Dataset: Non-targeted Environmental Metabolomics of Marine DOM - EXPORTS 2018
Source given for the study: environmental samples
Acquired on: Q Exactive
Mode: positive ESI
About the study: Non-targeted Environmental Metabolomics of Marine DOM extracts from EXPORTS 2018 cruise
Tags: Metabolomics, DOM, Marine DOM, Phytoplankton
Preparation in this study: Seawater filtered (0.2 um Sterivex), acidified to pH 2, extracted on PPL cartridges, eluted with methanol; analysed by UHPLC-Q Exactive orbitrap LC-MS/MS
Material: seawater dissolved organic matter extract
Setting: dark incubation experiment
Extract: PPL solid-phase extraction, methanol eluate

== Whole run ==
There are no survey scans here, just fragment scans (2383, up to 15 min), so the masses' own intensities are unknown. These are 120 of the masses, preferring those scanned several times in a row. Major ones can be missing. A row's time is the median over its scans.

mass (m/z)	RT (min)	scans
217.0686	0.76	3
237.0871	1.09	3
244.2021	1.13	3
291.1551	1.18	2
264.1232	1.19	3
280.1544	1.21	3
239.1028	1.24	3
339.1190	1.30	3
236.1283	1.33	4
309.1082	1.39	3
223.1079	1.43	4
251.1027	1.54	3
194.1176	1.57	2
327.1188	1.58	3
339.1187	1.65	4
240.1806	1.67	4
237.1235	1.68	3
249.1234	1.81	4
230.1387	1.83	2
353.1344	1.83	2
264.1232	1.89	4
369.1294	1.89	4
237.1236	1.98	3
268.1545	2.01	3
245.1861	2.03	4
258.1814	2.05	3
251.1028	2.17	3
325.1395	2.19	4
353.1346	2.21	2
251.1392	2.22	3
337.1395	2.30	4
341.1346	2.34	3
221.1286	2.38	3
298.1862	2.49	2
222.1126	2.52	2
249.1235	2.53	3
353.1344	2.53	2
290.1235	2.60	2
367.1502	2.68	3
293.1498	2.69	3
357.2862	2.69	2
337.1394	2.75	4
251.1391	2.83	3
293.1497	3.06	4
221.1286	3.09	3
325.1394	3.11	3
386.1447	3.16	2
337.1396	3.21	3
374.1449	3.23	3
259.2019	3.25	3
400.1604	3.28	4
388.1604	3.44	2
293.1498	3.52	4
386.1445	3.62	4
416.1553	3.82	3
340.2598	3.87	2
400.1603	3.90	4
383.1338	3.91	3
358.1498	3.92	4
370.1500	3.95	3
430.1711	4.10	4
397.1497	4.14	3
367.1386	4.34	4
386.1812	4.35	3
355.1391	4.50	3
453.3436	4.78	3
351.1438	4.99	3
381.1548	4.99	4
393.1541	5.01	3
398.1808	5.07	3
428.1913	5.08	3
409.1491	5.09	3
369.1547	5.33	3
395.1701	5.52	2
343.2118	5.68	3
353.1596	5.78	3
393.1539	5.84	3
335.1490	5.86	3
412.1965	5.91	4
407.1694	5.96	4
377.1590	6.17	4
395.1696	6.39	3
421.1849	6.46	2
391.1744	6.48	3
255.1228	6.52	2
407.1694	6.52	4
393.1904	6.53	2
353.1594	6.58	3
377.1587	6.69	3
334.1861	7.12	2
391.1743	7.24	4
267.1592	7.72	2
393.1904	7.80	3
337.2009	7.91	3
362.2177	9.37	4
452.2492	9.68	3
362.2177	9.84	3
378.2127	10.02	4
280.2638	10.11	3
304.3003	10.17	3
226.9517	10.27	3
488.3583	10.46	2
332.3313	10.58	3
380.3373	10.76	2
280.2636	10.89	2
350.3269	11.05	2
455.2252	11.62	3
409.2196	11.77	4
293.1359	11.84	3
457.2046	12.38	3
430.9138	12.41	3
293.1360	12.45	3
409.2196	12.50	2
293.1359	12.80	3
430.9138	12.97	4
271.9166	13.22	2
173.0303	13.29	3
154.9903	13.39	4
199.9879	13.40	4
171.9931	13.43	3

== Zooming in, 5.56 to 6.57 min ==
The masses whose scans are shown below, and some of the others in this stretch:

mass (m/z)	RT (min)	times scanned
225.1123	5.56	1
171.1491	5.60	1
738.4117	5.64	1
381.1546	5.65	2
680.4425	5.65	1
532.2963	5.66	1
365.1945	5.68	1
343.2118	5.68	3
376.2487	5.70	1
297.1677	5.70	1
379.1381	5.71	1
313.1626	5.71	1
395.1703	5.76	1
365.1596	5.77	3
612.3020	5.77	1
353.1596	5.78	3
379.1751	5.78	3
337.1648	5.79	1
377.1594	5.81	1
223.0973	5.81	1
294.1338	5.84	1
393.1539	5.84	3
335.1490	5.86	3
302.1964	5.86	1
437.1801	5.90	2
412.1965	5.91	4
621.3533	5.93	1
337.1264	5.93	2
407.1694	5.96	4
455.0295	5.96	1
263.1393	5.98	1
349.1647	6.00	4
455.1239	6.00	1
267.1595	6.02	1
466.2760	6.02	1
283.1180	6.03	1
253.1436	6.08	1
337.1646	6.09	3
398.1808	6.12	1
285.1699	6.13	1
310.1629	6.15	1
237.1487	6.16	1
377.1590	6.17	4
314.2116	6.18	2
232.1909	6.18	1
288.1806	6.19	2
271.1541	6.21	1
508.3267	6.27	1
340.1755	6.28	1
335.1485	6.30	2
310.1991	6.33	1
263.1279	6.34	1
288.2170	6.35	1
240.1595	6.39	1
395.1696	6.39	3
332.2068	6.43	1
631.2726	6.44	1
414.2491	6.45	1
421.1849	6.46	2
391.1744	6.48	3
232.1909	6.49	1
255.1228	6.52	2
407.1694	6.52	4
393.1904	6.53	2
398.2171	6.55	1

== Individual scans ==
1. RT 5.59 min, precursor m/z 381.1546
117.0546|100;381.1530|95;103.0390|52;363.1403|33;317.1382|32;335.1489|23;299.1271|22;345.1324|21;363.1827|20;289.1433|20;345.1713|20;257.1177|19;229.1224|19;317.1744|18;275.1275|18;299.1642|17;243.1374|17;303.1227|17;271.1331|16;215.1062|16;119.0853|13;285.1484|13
C19H25O8+; most likely C19H24O8 as [M+H]+. No structure assigned. Estimated probability 0.94.
Fragment ions: 381.1530: C19H25O8+ (precursor) | 345.1324: C19H21O6+ (loss of 2 H2O) | 335.1489: C18H23O6+ (loss of CH2O2) | 317.1382: C18H21O5+ (loss of CH2O2 + H2O) | 303.1227: C17H19O5+ (loss of C2H6O3) | 299.1271: C18H19O4+ | 289.1433: C17H21O4+ (loss of C2H4O4) | 285.1484: C18H21O3+ (loss of CH4O5) | 275.1275: C16H19O4+ (loss of C3H6O4) | 271.1331: C17H19O3+ (loss of C2H6O5) | 257.1177: C16H17O3+ (loss of C3H8O5) | 243.1374: C16H19O2+ (loss of C3H6O6) | 229.1224: C15H17O2+ (loss of C4H8O6) | 215.1062: C14H15O2+ (loss of C5H10O6) | 119.0853: C9H11+ | 117.0546: C5H9O3+ | 103.0390: C4H7O3+

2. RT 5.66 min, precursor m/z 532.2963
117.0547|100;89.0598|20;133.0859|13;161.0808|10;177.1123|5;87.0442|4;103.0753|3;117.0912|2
Tentatively COC(=O)COCCOCCOCCOCCOCCOCCOCCOCCOCC(=O)OC or a related isomer (C22H42O13, [M+NH4]+). Estimated probability 0.52.
Ranked candidates for C22H42O13 [M+NH4]+: COC(=O)COCCOCCOCCOCCOCCOCCOCCOCCOCC(=O)OC: 42% | O=C(O)CCOCCOCCOCCOCCOCCOCCOCCOCCOCCC(=O)O: 26% | not listed: 32%
Fragment ions: 177.1123: C8H17O4+ | 161.0808: C7H13O4+ | 133.0859: C6H13O3+ | 117.0547: C5H9O3+ | 89.0598: C4H9O2+ | 87.0442: C4H7O2+

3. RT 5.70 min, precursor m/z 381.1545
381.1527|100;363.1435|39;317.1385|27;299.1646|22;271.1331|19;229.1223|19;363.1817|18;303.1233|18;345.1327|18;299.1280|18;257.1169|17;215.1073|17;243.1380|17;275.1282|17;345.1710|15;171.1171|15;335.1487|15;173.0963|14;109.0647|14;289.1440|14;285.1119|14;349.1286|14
C19H25O8+; most likely C19H24O8 as [M+H]+. No structure assigned. Estimated probability 0.89.
Fragment ions: 381.1527: C19H25O8+ (precursor) | 363.1435: C19H23O7+ (loss of H2O) | 349.1286: C18H21O7+ (loss of CH4O) | 345.1327: C19H21O6+ (loss of 2 H2O) | 335.1487: C18H23O6+ (loss of CH2O2) | 317.1385: C18H21O5+ (loss of CH2O2 + H2O) | 303.1233: C17H19O5+ (loss of C2H6O3) | 299.1280: C18H19O4+ | 289.1440: C17H21O4+ (loss of C2H4O4) | 285.1119: C17H17O4+ | 275.1282: C16H19O4+ (loss of C3H6O4) | 271.1331: C17H19O3+ (loss of C2H6O5) | 257.1169: C16H17O3+ (loss of C3H8O5) | 243.1380: C16H19O2+ (loss of C3H6O6) | 229.1223: C15H17O2+ (loss of C4H8O6) | 215.1073: C14H15O2+ (loss of C5H10O6) | 173.0963: C12H13O+ | 171.1171: C13H15+ | 109.0647: C7H9O+

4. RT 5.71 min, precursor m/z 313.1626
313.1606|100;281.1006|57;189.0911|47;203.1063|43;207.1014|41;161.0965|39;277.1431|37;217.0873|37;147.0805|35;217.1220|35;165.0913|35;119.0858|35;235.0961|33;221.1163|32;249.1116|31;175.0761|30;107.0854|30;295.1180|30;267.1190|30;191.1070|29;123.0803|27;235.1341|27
Best ion formula, uncertain: C14H26NaO6+. Another ion of the same compound would help confirm this. Estimated probability 0.68.
Fragment ions: 313.1606: C14H26NaO6+ (precursor) | 217.1220: C14H17O2+ | 207.1014: C12H15O3+ | 203.1063: C13H15O2+ | 191.1070: C12H15O2+ | 189.0911: C12H13O2+ | 175.0761: C11H11O2+ | 165.0913: C10H13O2+ | 161.0965: C11H13O+ | 147.0805: C10H11O+ | 119.0858: C9H11+ | 107.0854: C8H11+

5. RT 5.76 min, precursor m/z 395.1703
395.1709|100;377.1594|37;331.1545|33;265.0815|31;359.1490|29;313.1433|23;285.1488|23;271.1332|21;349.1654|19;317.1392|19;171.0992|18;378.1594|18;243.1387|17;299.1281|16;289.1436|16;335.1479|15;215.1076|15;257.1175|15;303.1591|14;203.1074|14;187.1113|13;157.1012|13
C20H27O8+; most likely C20H26O8 as [M+H]+. No structure assigned. Estimated probability 0.93.
Fragment ions: 395.1709: C20H27O8+ (precursor) | 377.1594: C20H25O7+ (loss of H2O) | 359.1490: C20H23O6+ (loss of 2 H2O) | 349.1654: C19H25O6+ (loss of CH2O2) | 331.1545: C19H23O5+ (loss of CH2O2 + H2O) | 317.1392: C18H21O5+ (loss of C2H6O3) | 313.1433: C19H21O4+ | 303.1591: C18H23O4+ (loss of C2H4O4) | 299.1281: C18H19O4+ | 289.1436: C17H21O4+ (loss of C3H6O4) | 285.1488: C18H21O3+ (loss of C2H6O5) | 271.1332: C17H19O3+ (loss of C3H8O5) | 257.1175: C16H17O3+ (loss of C4H10O5) | 243.1387: C16H19O2+ (loss of C4H8O6) | 215.1076: C14H15O2+ (loss of C6H12O6) | 203.1074: C13H15O2+ (loss of C7H12O6) | 187.1113: C13H15O+ | 157.1012: C12H13+

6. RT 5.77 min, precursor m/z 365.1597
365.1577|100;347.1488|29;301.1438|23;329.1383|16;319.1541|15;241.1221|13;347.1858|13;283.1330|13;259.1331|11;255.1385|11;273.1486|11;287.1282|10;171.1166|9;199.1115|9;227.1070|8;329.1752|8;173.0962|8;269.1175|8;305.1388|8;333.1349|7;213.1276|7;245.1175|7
Ion formula C19H25O7+; adduct and structure open. Estimated probability 1.00.
Fragment ions: 365.1577: C19H25O7+ (precursor) | 347.1488: C19H23O6+ (loss of H2O) | 329.1383: C19H21O5+ (loss of 2 H2O) | 319.1541: C18H23O5+ (loss of CH2O2) | 305.1388: C17H21O5+ (loss of C2H4O2) | 301.1438: C18H21O4+ (loss of CH2O2 + H2O) | 287.1282: C17H19O4+ (loss of C2H6O3) | 283.1330: C18H19O3+ | 273.1486: C17H21O3+ (loss of C2H4O4) | 269.1175: C17H17O3+ | 259.1331: C16H19O3+ (loss of C3H6O4) | 255.1385: C17H19O2+ (loss of C2H6O5) | 245.1175: C15H17O3+ (loss of C4H8O4) | 241.1221: C16H17O2+ (loss of C3H8O5) | 227.1070: C15H15O2+ (loss of C4H10O5) | 213.1276: C15H17O+ (loss of C4H8O6) | 199.1115: C14H15O+ (loss of C5H10O6) | 173.0962: C12H13O+ (loss of C7H12O6) | 171.1166: C13H15+ (loss of C6H10O7)

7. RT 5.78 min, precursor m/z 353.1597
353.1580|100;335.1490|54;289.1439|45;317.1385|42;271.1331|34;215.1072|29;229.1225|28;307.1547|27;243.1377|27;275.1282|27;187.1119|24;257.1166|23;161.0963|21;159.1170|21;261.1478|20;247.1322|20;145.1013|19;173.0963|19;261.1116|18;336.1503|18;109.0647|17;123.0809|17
C18H25O7+; most likely C18H24O7 as [M+H]+. No structure assigned. Estimated probability 0.83.
Fragment ions: 353.1580: C18H25O7+ (precursor) | 335.1490: C18H23O6+ (loss of H2O) | 317.1385: C18H21O5+ (loss of 2 H2O) | 307.1547: C17H23O5+ (loss of CH2O2) | 289.1439: C17H21O4+ (loss of CH2O2 + H2O) | 275.1282: C16H19O4+ (loss of C2H6O3) | 271.1331: C17H19O3+ | 261.1478: C16H21O3+ (loss of C2H4O4) | 261.1116: C15H17O4+ (loss of C3H8O3) | 257.1166: C16H17O3+ | 247.1322: C15H19O3+ (loss of C3H6O4) | 243.1377: C16H19O2+ (loss of C2H6O5) | 229.1225: C15H17O2+ (loss of C3H8O5) | 215.1072: C14H15O2+ (loss of C4H10O5) | 187.1119: C13H15O+ (loss of C5H10O6) | 173.0963: C12H13O+ (loss of C6H12O6) | 161.0963: C11H13O+ (loss of C7H12O6) | 159.1170: C12H15+ (loss of C6H10O7) | 145.1013: C11H13+ | 109.0647: C7H9O+

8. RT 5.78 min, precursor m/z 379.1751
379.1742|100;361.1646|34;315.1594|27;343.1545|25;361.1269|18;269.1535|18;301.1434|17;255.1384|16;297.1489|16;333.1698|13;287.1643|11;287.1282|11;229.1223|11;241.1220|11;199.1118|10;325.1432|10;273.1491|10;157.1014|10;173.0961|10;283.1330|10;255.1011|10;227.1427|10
C20H27O7+; most likely C20H26O7 as [M+H]+. No structure assigned. Estimated probability 0.91.
Fragment ions: 379.1742: C20H27O7+ (precursor) | 361.1646: C20H25O6+ (loss of H2O) | 343.1545: C20H23O5+ (loss of 2 H2O) | 333.1698: C19H25O5+ (loss of CH2O2) | 325.1432: C20H21O4+ (loss of 3 H2O) | 315.1594: C19H23O4+ (loss of CH2O2 + H2O) | 301.1434: C18H21O4+ (loss of C2H6O3) | 297.1489: C19H21O3+ | 287.1643: C18H23O3+ (loss of C2H4O4) | 287.1282: C17H19O4+ (loss of C3H8O3) | 283.1330: C18H19O3+ | 273.1491: C17H21O3+ (loss of C3H6O4) | 269.1535: C18H21O2+ (loss of C2H6O5) | 255.1384: C17H19O2+ (loss of C3H8O5) | 241.1220: C16H17O2+ (loss of C4H10O5) | 229.1223: C15H17O2+ (loss of C5H10O5) | 227.1427: C16H19O+ (loss of C4H8O6) | 199.1118: C14H15O+ (loss of C6H12O6) | 173.0961: C12H13O+ | 157.1014: C12H13+

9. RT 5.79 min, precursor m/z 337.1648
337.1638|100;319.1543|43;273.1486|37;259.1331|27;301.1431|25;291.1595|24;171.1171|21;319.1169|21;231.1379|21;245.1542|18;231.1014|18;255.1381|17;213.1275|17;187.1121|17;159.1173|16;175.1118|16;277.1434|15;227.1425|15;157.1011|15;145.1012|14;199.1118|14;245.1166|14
Ion formula C18H25O6+; adduct and structure open. Estimated probability 1.00.
Fragment ions: 337.1638: C18H25O6+ (precursor) | 319.1543: C18H23O5+ (loss of H2O) | 301.1431: C18H21O4+ (loss of 2 H2O) | 291.1595: C17H23O4+ (loss of CH2O2) | 277.1434: C16H21O4+ (loss of C2H4O2) | 273.1486: C17H21O3+ (loss of CH2O2 + H2O) | 259.1331: C16H19O3+ (loss of C2H6O3) | 255.1381: C17H19O2+ | 245.1542: C16H21O2+ (loss of C2H4O4) | 245.1166: C15H17O3+ (loss of C3H8O3) | 231.1379: C15H19O2+ (loss of C3H6O4) | 231.1014: C14H15O3+ (loss of C4H10O3) | 227.1425: C16H19O+ (loss of C2H6O5) | 213.1275: C15H17O+ (loss of C3H8O5) | 199.1118: C14H15O+ (loss of C4H10O5) | 187.1121: C13H15O+ (loss of C5H10O5) | 175.1118: C12H15O+ (loss of C6H10O5) | 171.1171: C13H15+ (loss of C5H10O6) | 159.1173: C12H15+ (loss of C6H10O6) | 157.1011: C12H13+ (loss of C6H12O6) | 145.1012: C11H13+ (loss of C7H12O6)

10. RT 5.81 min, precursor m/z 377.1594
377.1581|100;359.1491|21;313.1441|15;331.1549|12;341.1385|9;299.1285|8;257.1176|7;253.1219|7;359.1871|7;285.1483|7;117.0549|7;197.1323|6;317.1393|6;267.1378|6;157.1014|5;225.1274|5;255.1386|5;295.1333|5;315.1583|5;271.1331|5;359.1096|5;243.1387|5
Appears at about the same time as scan 5, and the two masses fit one molecule, C20H26O8, as [M+H]+ there and [M+H-H2O]+ here. The ion is then C20H25O7+.
Fragment ions: 377.1581: C20H25O7+ (precursor) | 359.1491: C20H23O6+ (loss of H2O) | 341.1385: C20H21O5+ (loss of 2 H2O) | 331.1549: C19H23O5+ (loss of CH2O2) | 317.1393: C18H21O5+ (loss of C2H4O2) | 315.1583: C19H23O4+ (loss of CH2O3) | 313.1441: C19H21O4+ (loss of CH2O2 + H2O) | 299.1285: C18H19O4+ (loss of C2H6O3) | 295.1333: C19H19O3+ | 285.1483: C18H21O3+ (loss of C2H4O4) | 271.1331: C17H19O3+ (loss of C3H6O4) | 267.1378: C18H19O2+ (loss of C2H6O5) | 257.1176: C16H17O3+ (loss of C4H8O4) | 255.1386: C17H19O2+ (loss of C3H6O5) | 253.1219: C17H17O2+ (loss of C3H8O5) | 243.1387: C16H19O2+ (loss of C4H6O5) | 225.1274: C16H17O+ (loss of C4H8O6) | 197.1323: C15H17+ (loss of C5H8O7) | 157.1014: C12H13+ | 117.0549: C5H9O3+

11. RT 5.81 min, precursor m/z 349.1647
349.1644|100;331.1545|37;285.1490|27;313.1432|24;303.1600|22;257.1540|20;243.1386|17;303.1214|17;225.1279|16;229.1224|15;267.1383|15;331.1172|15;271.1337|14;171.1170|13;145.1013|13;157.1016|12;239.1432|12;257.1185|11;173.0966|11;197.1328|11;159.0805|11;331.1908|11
Ion formula C19H25O6+; adduct and structure open. Estimated probability 1.00.
Fragment ions: 349.1644: C19H25O6+ (precursor) | 331.1545: C19H23O5+ (loss of H2O) | 313.1432: C19H21O4+ (loss of 2 H2O) | 303.1600: C18H23O4+ (loss of CH2O2) | 285.1490: C18H21O3+ (loss of CH2O2 + H2O) | 271.1337: C17H19O3+ (loss of C2H6O3) | 267.1383: C18H19O2+ | 257.1540: C17H21O2+ (loss of C2H4O4) | 243.1386: C16H19O2+ (loss of C3H6O4) | 239.1432: C17H19O+ (loss of C2H6O5) | 229.1224: C15H17O2+ (loss of C4H8O4) | 225.1279: C16H17O+ (loss of C3H8O5) | 197.1328: C15H17+ (loss of C4H8O6) | 173.0966: C12H13O+ (loss of C7H12O5) | 171.1170: C13H15+ (loss of C6H10O6) | 159.0805: C11H11O+ (loss of C8H14O5) | 157.1016: C12H13+ (loss of C7H12O6) | 145.1013: C11H13+

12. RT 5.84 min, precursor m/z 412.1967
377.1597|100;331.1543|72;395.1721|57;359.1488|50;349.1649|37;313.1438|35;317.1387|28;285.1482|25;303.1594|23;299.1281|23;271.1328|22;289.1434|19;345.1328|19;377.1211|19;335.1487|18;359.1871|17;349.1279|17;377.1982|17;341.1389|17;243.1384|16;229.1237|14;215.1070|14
C20H30NO8+; most likely C20H26O8 as [M+NH4]+. No structure assigned. Estimated probability 0.97.
Fragment ions: 377.1597: C20H25O7+ (loss of H2O + NH3) | 359.1488: C20H23O6+ (loss of 2 H2O + NH3) | 349.1649: C19H25O6+ (loss of CH5NO2) | 349.1279: C18H21O7+ | 345.1328: C19H21O6+ | 341.1389: C20H21O5+ | 335.1487: C18H23O6+ (loss of C2H7NO2) | 331.1543: C19H23O5+ | 317.1387: C18H21O5+ | 313.1438: C19H21O4+ | 303.1594: C18H23O4+ (loss of C2H7NO4) | 299.1281: C18H19O4+ | 289.1434: C17H21O4+ (loss of C3H9NO4) | 285.1482: C18H21O3+ | 271.1328: C17H19O3+ | 243.1384: C16H19O2+ (loss of C4H11NO6) | 215.1070: C14H15O2+ (loss of C6H15NO6)

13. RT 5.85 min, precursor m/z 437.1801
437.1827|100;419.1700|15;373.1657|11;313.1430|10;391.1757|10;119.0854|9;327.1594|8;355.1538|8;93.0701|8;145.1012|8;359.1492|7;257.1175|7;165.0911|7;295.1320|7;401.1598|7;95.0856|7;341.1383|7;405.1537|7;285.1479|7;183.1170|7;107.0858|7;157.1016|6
Best ion formula, uncertain: C22H29O9+. Estimated probability 0.81.
Fragment ions: 437.1827: C22H29O9+ (precursor) | 419.1700: C22H27O8+ (loss of H2O) | 405.1537: C21H25O8+ (loss of CH4O) | 401.1598: C22H25O7+ (loss of 2 H2O) | 391.1757: C21H27O7+ (loss of CH2O2) | 373.1657: C21H25O6+ (loss of CH2O2 + H2O) | 359.1492: C20H23O6+ (loss of C2H6O3) | 355.1538: C21H23O5+ | 341.1383: C20H21O5+ | 327.1594: C20H23O4+ (loss of C2H6O5) | 313.1430: C19H21O4+ (loss of C3H8O5) | 285.1479: C18H21O3+ (loss of C4H8O6) | 257.1175: C16H17O3+ (loss of C6H12O6) | 183.1170: C14H15+ | 165.0911: C10H13O2+ | 157.1016: C12H13+ | 145.1012: C11H13+ | 119.0854: C9H11+ | 107.0858: C8H11+ | 95.0856: C7H11+ | 93.0701: C7H9+

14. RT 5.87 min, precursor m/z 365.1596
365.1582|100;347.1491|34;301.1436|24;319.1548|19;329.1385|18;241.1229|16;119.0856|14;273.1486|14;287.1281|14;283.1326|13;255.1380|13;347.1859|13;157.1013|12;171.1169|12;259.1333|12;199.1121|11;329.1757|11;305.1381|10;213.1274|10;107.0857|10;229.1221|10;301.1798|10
C19H25O7+; most likely C19H24O7 as [M+H]+. No structure assigned. Estimated probability 0.88.
Fragment ions: 365.1582: C19H25O7+ (precursor) | 347.1491: C19H23O6+ (loss of H2O) | 329.1385: C19H21O5+ (loss of 2 H2O) | 319.1548: C18H23O5+ (loss of CH2O2) | 305.1381: C17H21O5+ (loss of C2H4O2) | 301.1436: C18H21O4+ (loss of CH2O2 + H2O) | 287.1281: C17H19O4+ (loss of C2H6O3) | 283.1326: C18H19O3+ | 273.1486: C17H21O3+ (loss of C2H4O4) | 259.1333: C16H19O3+ (loss of C3H6O4) | 255.1380: C17H19O2+ (loss of C2H6O5) | 241.1229: C16H17O2+ (loss of C3H8O5) | 229.1221: C15H17O2+ (loss of C4H8O5) | 213.1274: C15H17O+ (loss of C4H8O6) | 199.1121: C14H15O+ (loss of C5H10O6) | 171.1169: C13H15+ (loss of C6H10O7) | 157.1013: C12H13+ | 119.0856: C9H11+ | 107.0857: C8H11+

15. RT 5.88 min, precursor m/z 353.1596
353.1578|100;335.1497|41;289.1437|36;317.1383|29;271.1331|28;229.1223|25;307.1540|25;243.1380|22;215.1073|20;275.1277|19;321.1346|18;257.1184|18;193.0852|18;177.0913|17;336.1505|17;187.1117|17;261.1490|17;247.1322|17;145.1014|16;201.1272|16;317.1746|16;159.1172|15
C18H25O7+; most likely C18H24O7 as [M+H]+. No structure assigned. Estimated probability 0.84.
Fragment ions: 353.1578: C18H25O7+ (precursor) | 335.1497: C18H23O6+ (loss of H2O) | 317.1383: C18H21O5+ (loss of 2 H2O) | 307.1540: C17H23O5+ (loss of CH2O2) | 289.1437: C17H21O4+ (loss of CH2O2 + H2O) | 275.1277: C16H19O4+ (loss of C2H6O3) | 271.1331: C17H19O3+ | 261.1490: C16H21O3+ (loss of C2H4O4) | 257.1184: C16H17O3+ | 247.1322: C15H19O3+ (loss of C3H6O4) | 243.1380: C16H19O2+ (loss of C2H6O5) | 229.1223: C15H17O2+ (loss of C3H8O5) | 215.1073: C14H15O2+ (loss of C4H10O5) | 201.1272: C14H17O+ (loss of C4H8O6) | 193.0852: C11H13O3+ (loss of C7H12O4) | 187.1117: C13H15O+ (loss of C5H10O6) | 177.0913: C11H13O2+ (loss of C7H12O5) | 159.1172: C12H15+ (loss of C6H10O7) | 145.1014: C11H13+

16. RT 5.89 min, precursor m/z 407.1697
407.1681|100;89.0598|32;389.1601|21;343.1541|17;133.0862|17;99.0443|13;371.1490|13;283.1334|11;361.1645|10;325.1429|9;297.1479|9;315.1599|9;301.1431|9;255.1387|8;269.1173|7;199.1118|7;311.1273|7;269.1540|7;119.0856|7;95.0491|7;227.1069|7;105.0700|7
C21H27O8+; most likely C21H26O8 as [M+H]+. No structure assigned. Estimated probability 0.89.
Fragment ions: 407.1681: C21H27O8+ (precursor) | 389.1601: C21H25O7+ (loss of H2O) | 371.1490: C21H23O6+ (loss of 2 H2O) | 361.1645: C20H25O6+ (loss of CH2O2) | 343.1541: C20H23O5+ (loss of CH2O2 + H2O) | 325.1429: C20H21O4+ | 315.1599: C19H23O4+ (loss of C2H4O4) | 311.1273: C19H19O4+ | 301.1431: C18H21O4+ (loss of C3H6O4) | 297.1479: C19H21O3+ (loss of C2H6O5) | 283.1334: C18H19O3+ (loss of C3H8O5) | 269.1540: C18H21O2+ (loss of C3H6O6) | 269.1173: C17H17O3+ (loss of C4H10O5) | 255.1387: C17H19O2+ (loss of C4H8O6) | 227.1069: C15H15O2+ (loss of C6H12O6) | 199.1118: C14H15O+ | 133.0862: C6H13O3+ | 119.0856: C9H11+ | 105.0700: C8H9+ | 99.0443: C5H7O2+ | 95.0491: C6H7O+ | 89.0598: C4H9O2+

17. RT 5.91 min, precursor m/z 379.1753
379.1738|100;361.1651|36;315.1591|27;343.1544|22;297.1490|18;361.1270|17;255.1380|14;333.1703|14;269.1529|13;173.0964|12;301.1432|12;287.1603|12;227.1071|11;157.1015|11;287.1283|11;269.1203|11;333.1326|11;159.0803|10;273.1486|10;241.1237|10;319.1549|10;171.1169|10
C20H27O7+; most likely C20H26O7 as [M+H]+. No structure assigned. Estimated probability 0.93.
Fragment ions: 379.1738: C20H27O7+ (precursor) | 361.1651: C20H25O6+ (loss of H2O) | 343.1544: C20H23O5+ (loss of 2 H2O) | 333.1703: C19H25O5+ (loss of CH2O2) | 333.1326: C18H21O6+ (loss of C2H6O) | 319.1549: C18H23O5+ (loss of C2H4O2) | 315.1591: C19H23O4+ (loss of CH2O2 + H2O) | 301.1432: C18H21O4+ (loss of C2H6O3) | 297.1490: C19H21O3+ | 287.1283: C17H19O4+ (loss of C3H8O3) | 273.1486: C17H21O3+ (loss of C3H6O4) | 269.1529: C18H21O2+ (loss of C2H6O5) | 255.1380: C17H19O2+ (loss of C3H8O5) | 227.1071: C15H15O2+ (loss of C5H12O5) | 173.0964: C12H13O+ | 171.1169: C13H15+ | 159.0803: C11H11O+ | 157.1015: C12H13+

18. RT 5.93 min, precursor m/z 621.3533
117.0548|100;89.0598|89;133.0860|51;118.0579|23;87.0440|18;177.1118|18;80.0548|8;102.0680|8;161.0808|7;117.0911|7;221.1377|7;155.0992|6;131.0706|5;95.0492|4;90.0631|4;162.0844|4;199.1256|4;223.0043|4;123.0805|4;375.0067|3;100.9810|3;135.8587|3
Best ion formula, uncertain: C26H54NO15+. The selected precursor is its M+1 isotope peak. Estimated probability 0.67.

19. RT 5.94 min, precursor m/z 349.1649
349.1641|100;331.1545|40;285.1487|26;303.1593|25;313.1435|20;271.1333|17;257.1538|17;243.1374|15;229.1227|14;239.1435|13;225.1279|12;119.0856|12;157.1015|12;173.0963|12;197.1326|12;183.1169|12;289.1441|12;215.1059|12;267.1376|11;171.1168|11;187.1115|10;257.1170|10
Ion formula C19H25O6+; adduct and structure open. Estimated probability 1.00.
Fragment ions: 349.1641: C19H25O6+ (precursor) | 331.1545: C19H23O5+ (loss of H2O) | 313.1435: C19H21O4+ (loss of 2 H2O) | 303.1593: C18H23O4+ (loss of CH2O2) | 289.1441: C17H21O4+ (loss of C2H4O2) | 285.1487: C18H21O3+ (loss of CH2O2 + H2O) | 271.1333: C17H19O3+ (loss of C2H6O3) | 267.1376: C18H19O2+ | 257.1538: C17H21O2+ (loss of C2H4O4) | 257.1170: C16H17O3+ (loss of C3H8O3) | 243.1374: C16H19O2+ (loss of C3H6O4) | 239.1435: C17H19O+ (loss of C2H6O5) | 229.1227: C15H17O2+ (loss of C4H8O4) | 225.1279: C16H17O+ (loss of C3H8O5) | 215.1059: C14H15O2+ (loss of C5H10O4) | 197.1326: C15H17+ (loss of C4H8O6) | 187.1115: C13H15O+ (loss of C6H10O5) | 183.1169: C14H15+ (loss of C5H10O6) | 173.0963: C12H13O+ (loss of C7H12O5) | 171.1168: C13H15+ (loss of C6H10O6) | 157.1015: C12H13+ (loss of C7H12O6) | 119.0856: C9H11+

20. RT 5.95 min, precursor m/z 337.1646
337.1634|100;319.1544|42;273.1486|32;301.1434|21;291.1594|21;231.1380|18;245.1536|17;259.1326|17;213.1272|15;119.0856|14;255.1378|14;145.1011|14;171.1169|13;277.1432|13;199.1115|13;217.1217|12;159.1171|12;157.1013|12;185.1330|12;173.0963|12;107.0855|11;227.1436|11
C18H25O6+; most likely C18H24O6 as [M+H]+. No structure assigned. Estimated probability 0.96.
Fragment ions: 337.1634: C18H25O6+ (precursor) | 319.1544: C18H23O5+ (loss of H2O) | 301.1434: C18H21O4+ (loss of 2 H2O) | 291.1594: C17H23O4+ (loss of CH2O2) | 277.1432: C16H21O4+ (loss of C2H4O2) | 273.1486: C17H21O3+ (loss of CH2O2 + H2O) | 259.1326: C16H19O3+ (loss of C2H6O3) | 255.1378: C17H19O2+ | 245.1536: C16H21O2+ (loss of C2H4O4) | 231.1380: C15H19O2+ (loss of C3H6O4) | 227.1436: C16H19O+ (loss of C2H6O5) | 217.1217: C14H17O2+ (loss of C4H8O4) | 213.1272: C15H17O+ (loss of C3H8O5) | 199.1115: C14H15O+ (loss of C4H10O5) | 185.1330: C14H17+ (loss of C4H8O6) | 173.0963: C12H13O+ (loss of C6H12O5) | 171.1169: C13H15+ (loss of C5H10O6) | 159.1171: C12H15+ (loss of C6H10O6) | 157.1013: C12H13+ (loss of C6H12O6) | 145.1011: C11H13+ (loss of C7H12O6) | 119.0856: C9H11+ | 107.0855: C8H11+

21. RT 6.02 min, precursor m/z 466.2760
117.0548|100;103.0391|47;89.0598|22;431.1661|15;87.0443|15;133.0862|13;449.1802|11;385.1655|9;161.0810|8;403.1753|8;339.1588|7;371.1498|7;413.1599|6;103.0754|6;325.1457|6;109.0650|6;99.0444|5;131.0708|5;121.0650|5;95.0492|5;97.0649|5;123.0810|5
Small ions: 161.0810 C7H13O4+, 133.0862 C6H13O3+, 117.0548 C5H9O3+, 109.0650 C7H9O+, 103.0754 C5H11O2+, 103.0391 C4H7O3+, 99.0444 C5H7O2+, 89.0598 C4H9O2+, 87.0443 C4H7O2+. Often a marker: 89.0598 (polyethylene glycol unit); isomers are possible.

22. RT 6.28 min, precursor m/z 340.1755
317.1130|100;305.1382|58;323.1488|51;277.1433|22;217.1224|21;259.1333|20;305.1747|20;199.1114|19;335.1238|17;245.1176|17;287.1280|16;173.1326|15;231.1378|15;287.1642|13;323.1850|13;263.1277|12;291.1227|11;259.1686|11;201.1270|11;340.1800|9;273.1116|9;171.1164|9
C17H26NO6+; most likely C17H22O6 as [M+NH4]+. No structure assigned. Estimated probability 0.94.
Fragment ions: 323.1488: C17H23O6+ (loss of NH3) | 305.1382: C17H21O5+ (loss of H2O + NH3) | 291.1227: C16H19O5+ | 287.1280: C17H19O4+ (loss of 2 H2O + NH3) | 277.1433: C16H21O4+ (loss of CH5NO2) | 273.1116: C16H17O4+ | 263.1277: C15H19O4+ (loss of C2H7NO2) | 259.1333: C16H19O3+ | 245.1176: C15H17O3+ | 231.1378: C15H19O2+ (loss of C2H7NO4) | 217.1224: C14H17O2+ (loss of C3H9NO4) | 201.1270: C14H17O+ (loss of C3H9NO5) | 199.1114: C14H15O+ | 173.1326: C13H17+ (loss of C4H9NO6) | 171.1164: C13H15+ (loss of C4H11NO6)

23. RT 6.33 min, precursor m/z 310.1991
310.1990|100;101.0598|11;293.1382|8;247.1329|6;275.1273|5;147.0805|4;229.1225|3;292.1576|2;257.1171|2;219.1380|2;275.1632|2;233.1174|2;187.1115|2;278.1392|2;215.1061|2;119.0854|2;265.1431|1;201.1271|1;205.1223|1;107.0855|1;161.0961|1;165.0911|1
Ion formula C15H29NNaO4+; adduct and structure open. Another ion of the same compound would help confirm this.

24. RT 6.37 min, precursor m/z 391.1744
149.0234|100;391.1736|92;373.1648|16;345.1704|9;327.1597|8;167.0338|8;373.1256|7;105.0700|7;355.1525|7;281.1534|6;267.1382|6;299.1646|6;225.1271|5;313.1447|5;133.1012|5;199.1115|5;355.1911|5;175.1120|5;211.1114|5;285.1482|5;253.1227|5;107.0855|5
C21H27O7+; most likely C21H26O7 as [M+H]+. No structure assigned. Estimated probability 0.78.
Ranked candidates for C21H26O7 [M+H]+: Salvinorin B, COC(=O)C1CC(O)C(=O)C2C1(C)CCC1C(=O)OC(c3ccoc3)CC12C: 18% | not listed: 82%
Fragment ions: 391.1736: C21H27O7+ (precursor) | 373.1648: C21H25O6+ (loss of H2O) | 345.1704: C20H25O5+ (loss of CH2O2) | 327.1597: C20H23O4+ (loss of CH2O2 + H2O) | 313.1447: C19H21O4+ (loss of C2H6O3) | 299.1646: C19H23O3+ (loss of C2H4O4) | 285.1482: C18H21O3+ (loss of C3H6O4) | 281.1534: C19H21O2+ (loss of C2H6O5) | 267.1382: C18H19O2+ (loss of C3H8O5) | 253.1227: C17H17O2+ (loss of C4H10O5) | 225.1271: C16H17O+ (loss of C5H10O6) | 211.1114: C15H15O+ (loss of C6H12O6) | 199.1115: C14H15O+ (loss of C7H12O6) | 175.1120: C12H15O+ | 167.0338: C8H7O4+ | 149.0234: C8H5O3+ | 133.1012: C10H13+ | 107.0855: C8H11+ | 105.0700: C8H9+

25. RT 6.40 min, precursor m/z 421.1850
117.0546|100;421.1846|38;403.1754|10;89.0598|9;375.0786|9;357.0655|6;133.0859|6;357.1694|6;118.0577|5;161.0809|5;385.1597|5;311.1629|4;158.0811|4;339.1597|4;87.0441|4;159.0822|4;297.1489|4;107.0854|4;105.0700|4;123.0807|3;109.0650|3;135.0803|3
C22H29O8+; most likely C22H28O8 as [M+H]+. No structure assigned. This scan alone may not settle the call. Estimated probability 0.77.
Fragment ions: 421.1846: C22H29O8+ (precursor) | 403.1754: C22H27O7+ (loss of H2O) | 357.1694: C21H25O5+ (loss of CH2O2 + H2O) | 339.1597: C21H23O4+ | 161.0809: C7H13O4+ | 133.0859: C6H13O3+ | 117.0546: C5H9O3+ | 89.0598: C4H9O2+

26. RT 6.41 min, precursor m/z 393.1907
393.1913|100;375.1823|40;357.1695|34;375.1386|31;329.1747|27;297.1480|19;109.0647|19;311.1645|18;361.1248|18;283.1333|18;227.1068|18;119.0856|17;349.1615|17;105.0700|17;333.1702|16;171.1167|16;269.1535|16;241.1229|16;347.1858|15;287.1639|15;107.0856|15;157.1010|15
C21H29O7+; most likely C21H28O7 as [M+H]+. No structure assigned. Estimated probability 0.84.
Fragment ions: 393.1913: C21H29O7+ (precursor) | 357.1695: C21H25O5+ (loss of 2 H2O) | 347.1858: C20H27O5+ (loss of CH2O2) | 333.1702: C19H25O5+ (loss of C2H4O2) | 329.1747: C20H25O4+ (loss of CH2O2 + H2O) | 311.1645: C20H23O3+ | 297.1480: C19H21O3+ | 287.1639: C18H23O3+ (loss of C3H6O4) | 283.1333: C18H19O3+ | 269.1535: C18H21O2+ (loss of C3H8O5) | 241.1229: C16H17O2+ (loss of C5H12O5) | 227.1068: C15H15O2+ (loss of C6H14O5) | 171.1167: C13H15+ | 157.1010: C12H13+ | 119.0856: C9H11+ | 109.0647: C7H9O+ | 107.0856: C8H11+ | 105.0700: C8H9+

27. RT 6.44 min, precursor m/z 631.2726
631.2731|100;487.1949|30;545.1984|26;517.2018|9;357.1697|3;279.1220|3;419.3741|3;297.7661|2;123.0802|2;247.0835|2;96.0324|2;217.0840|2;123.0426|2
Best ion formula, uncertain: C31H44NaO12+. Estimated probability 0.69.
Fragment ions: 631.2731: C31H44NaO12+ (precursor) | 545.1984: C26H34NaO11+ (loss of C5H10O) | 487.1949: C24H32NaO9+ (loss of C7H12O3) | 357.1697: C21H25O5+ | 279.1220: C15H19O5+ | 217.0840: C11H14NaO3+ | 123.0426: C5H8NaO2+

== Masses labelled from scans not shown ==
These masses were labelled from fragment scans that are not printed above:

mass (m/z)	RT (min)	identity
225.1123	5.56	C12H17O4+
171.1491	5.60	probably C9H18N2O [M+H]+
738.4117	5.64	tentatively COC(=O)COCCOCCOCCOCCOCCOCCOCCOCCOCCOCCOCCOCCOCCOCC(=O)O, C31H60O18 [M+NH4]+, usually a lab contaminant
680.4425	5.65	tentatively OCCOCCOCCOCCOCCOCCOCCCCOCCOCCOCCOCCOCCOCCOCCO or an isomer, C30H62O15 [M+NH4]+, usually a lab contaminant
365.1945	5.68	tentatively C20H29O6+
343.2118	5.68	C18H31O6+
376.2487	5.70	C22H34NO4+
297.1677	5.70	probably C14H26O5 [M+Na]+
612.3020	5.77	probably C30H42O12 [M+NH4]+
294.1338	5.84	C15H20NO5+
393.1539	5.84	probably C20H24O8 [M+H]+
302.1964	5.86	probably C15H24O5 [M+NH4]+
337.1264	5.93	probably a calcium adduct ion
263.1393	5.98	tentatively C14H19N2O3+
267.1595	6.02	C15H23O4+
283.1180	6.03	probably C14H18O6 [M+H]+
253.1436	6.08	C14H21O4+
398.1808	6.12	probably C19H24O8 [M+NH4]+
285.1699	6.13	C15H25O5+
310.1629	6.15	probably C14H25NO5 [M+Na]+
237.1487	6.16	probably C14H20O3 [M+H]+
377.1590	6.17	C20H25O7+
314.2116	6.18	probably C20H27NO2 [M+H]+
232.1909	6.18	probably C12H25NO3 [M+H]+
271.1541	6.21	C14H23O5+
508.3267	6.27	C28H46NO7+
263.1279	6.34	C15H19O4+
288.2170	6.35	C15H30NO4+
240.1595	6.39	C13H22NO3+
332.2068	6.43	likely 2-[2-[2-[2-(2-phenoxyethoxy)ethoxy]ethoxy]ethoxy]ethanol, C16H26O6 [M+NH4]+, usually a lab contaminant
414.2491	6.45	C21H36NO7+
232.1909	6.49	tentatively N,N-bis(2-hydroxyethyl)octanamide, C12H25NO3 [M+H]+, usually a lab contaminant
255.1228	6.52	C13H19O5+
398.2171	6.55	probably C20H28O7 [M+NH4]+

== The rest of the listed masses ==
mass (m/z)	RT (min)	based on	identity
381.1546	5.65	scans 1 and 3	probably C19H24O8 [M+H]+
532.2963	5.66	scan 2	tentatively COC(=O)COCCOCCOCCOCCOCCOCCOCCOCCOCC(=O)OC or an isomer, C22H42O13 [M+NH4]+, usually a lab contaminant
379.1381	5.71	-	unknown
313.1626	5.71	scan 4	tentatively C14H26NaO6+
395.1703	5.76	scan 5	probably C20H26O8 [M+H]+
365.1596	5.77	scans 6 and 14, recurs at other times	probably C19H24O7 [M+H]+ (perhaps background, or a peak's tail)
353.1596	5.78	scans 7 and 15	probably C18H24O7 [M+H]+
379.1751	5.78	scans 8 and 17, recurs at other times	probably C20H26O7 [M+H]+ (perhaps background, or a peak's tail)
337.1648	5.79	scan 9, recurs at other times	C18H25O6+ (perhaps background, or a peak's tail)
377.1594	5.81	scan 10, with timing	probably [M+H-H2O]+ of the molecule that gives 395.1703 (C20H26O8)
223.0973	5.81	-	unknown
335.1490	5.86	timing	probably [M+H-H2O]+ of the molecule that gives 353.1596 (C18H24O7)
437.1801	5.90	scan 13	tentatively C22H29O9+
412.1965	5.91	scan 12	probably C20H26O8 [M+NH4]+
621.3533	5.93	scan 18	perhaps an isotope peak of C26H54NO15+
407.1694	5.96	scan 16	probably C21H26O8 [M+H]+
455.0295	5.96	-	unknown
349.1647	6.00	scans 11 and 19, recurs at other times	C19H25O6+ (perhaps background, or a peak's tail)
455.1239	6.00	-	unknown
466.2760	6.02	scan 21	unknown
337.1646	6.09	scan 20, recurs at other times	probably C18H24O6 [M+H]+ (perhaps background, or a peak's tail)
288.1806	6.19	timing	probably [M+H]+ of the molecule that gives 310.1629 (C14H25NO5)
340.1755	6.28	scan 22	probably C17H22O6 [M+NH4]+
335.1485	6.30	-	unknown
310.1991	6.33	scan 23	probably C15H29NNaO4+
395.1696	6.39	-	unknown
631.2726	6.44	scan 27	tentatively C31H44NaO12+
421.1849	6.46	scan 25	probably C22H28O8 [M+H]+
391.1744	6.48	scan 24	probably C21H26O7 [M+H]+
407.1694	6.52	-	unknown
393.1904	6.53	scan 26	probably C21H28O7 [M+H]+

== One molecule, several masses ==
- At 5.76 min, 2 masses probably come from one molecule, C20H26O8: 395.1703 [M+H]+ and 377.1594 [M+H-H2O]+.
- At 5.78 min, 2 masses probably come from one molecule, C18H24O7: 353.1596 [M+H]+ and 335.1490 [M+H-H2O]+.
- At 6.15 min, 2 masses probably come from one molecule, C14H25NO5: 310.1629 [M+Na]+ and 288.1806 [M+H]+.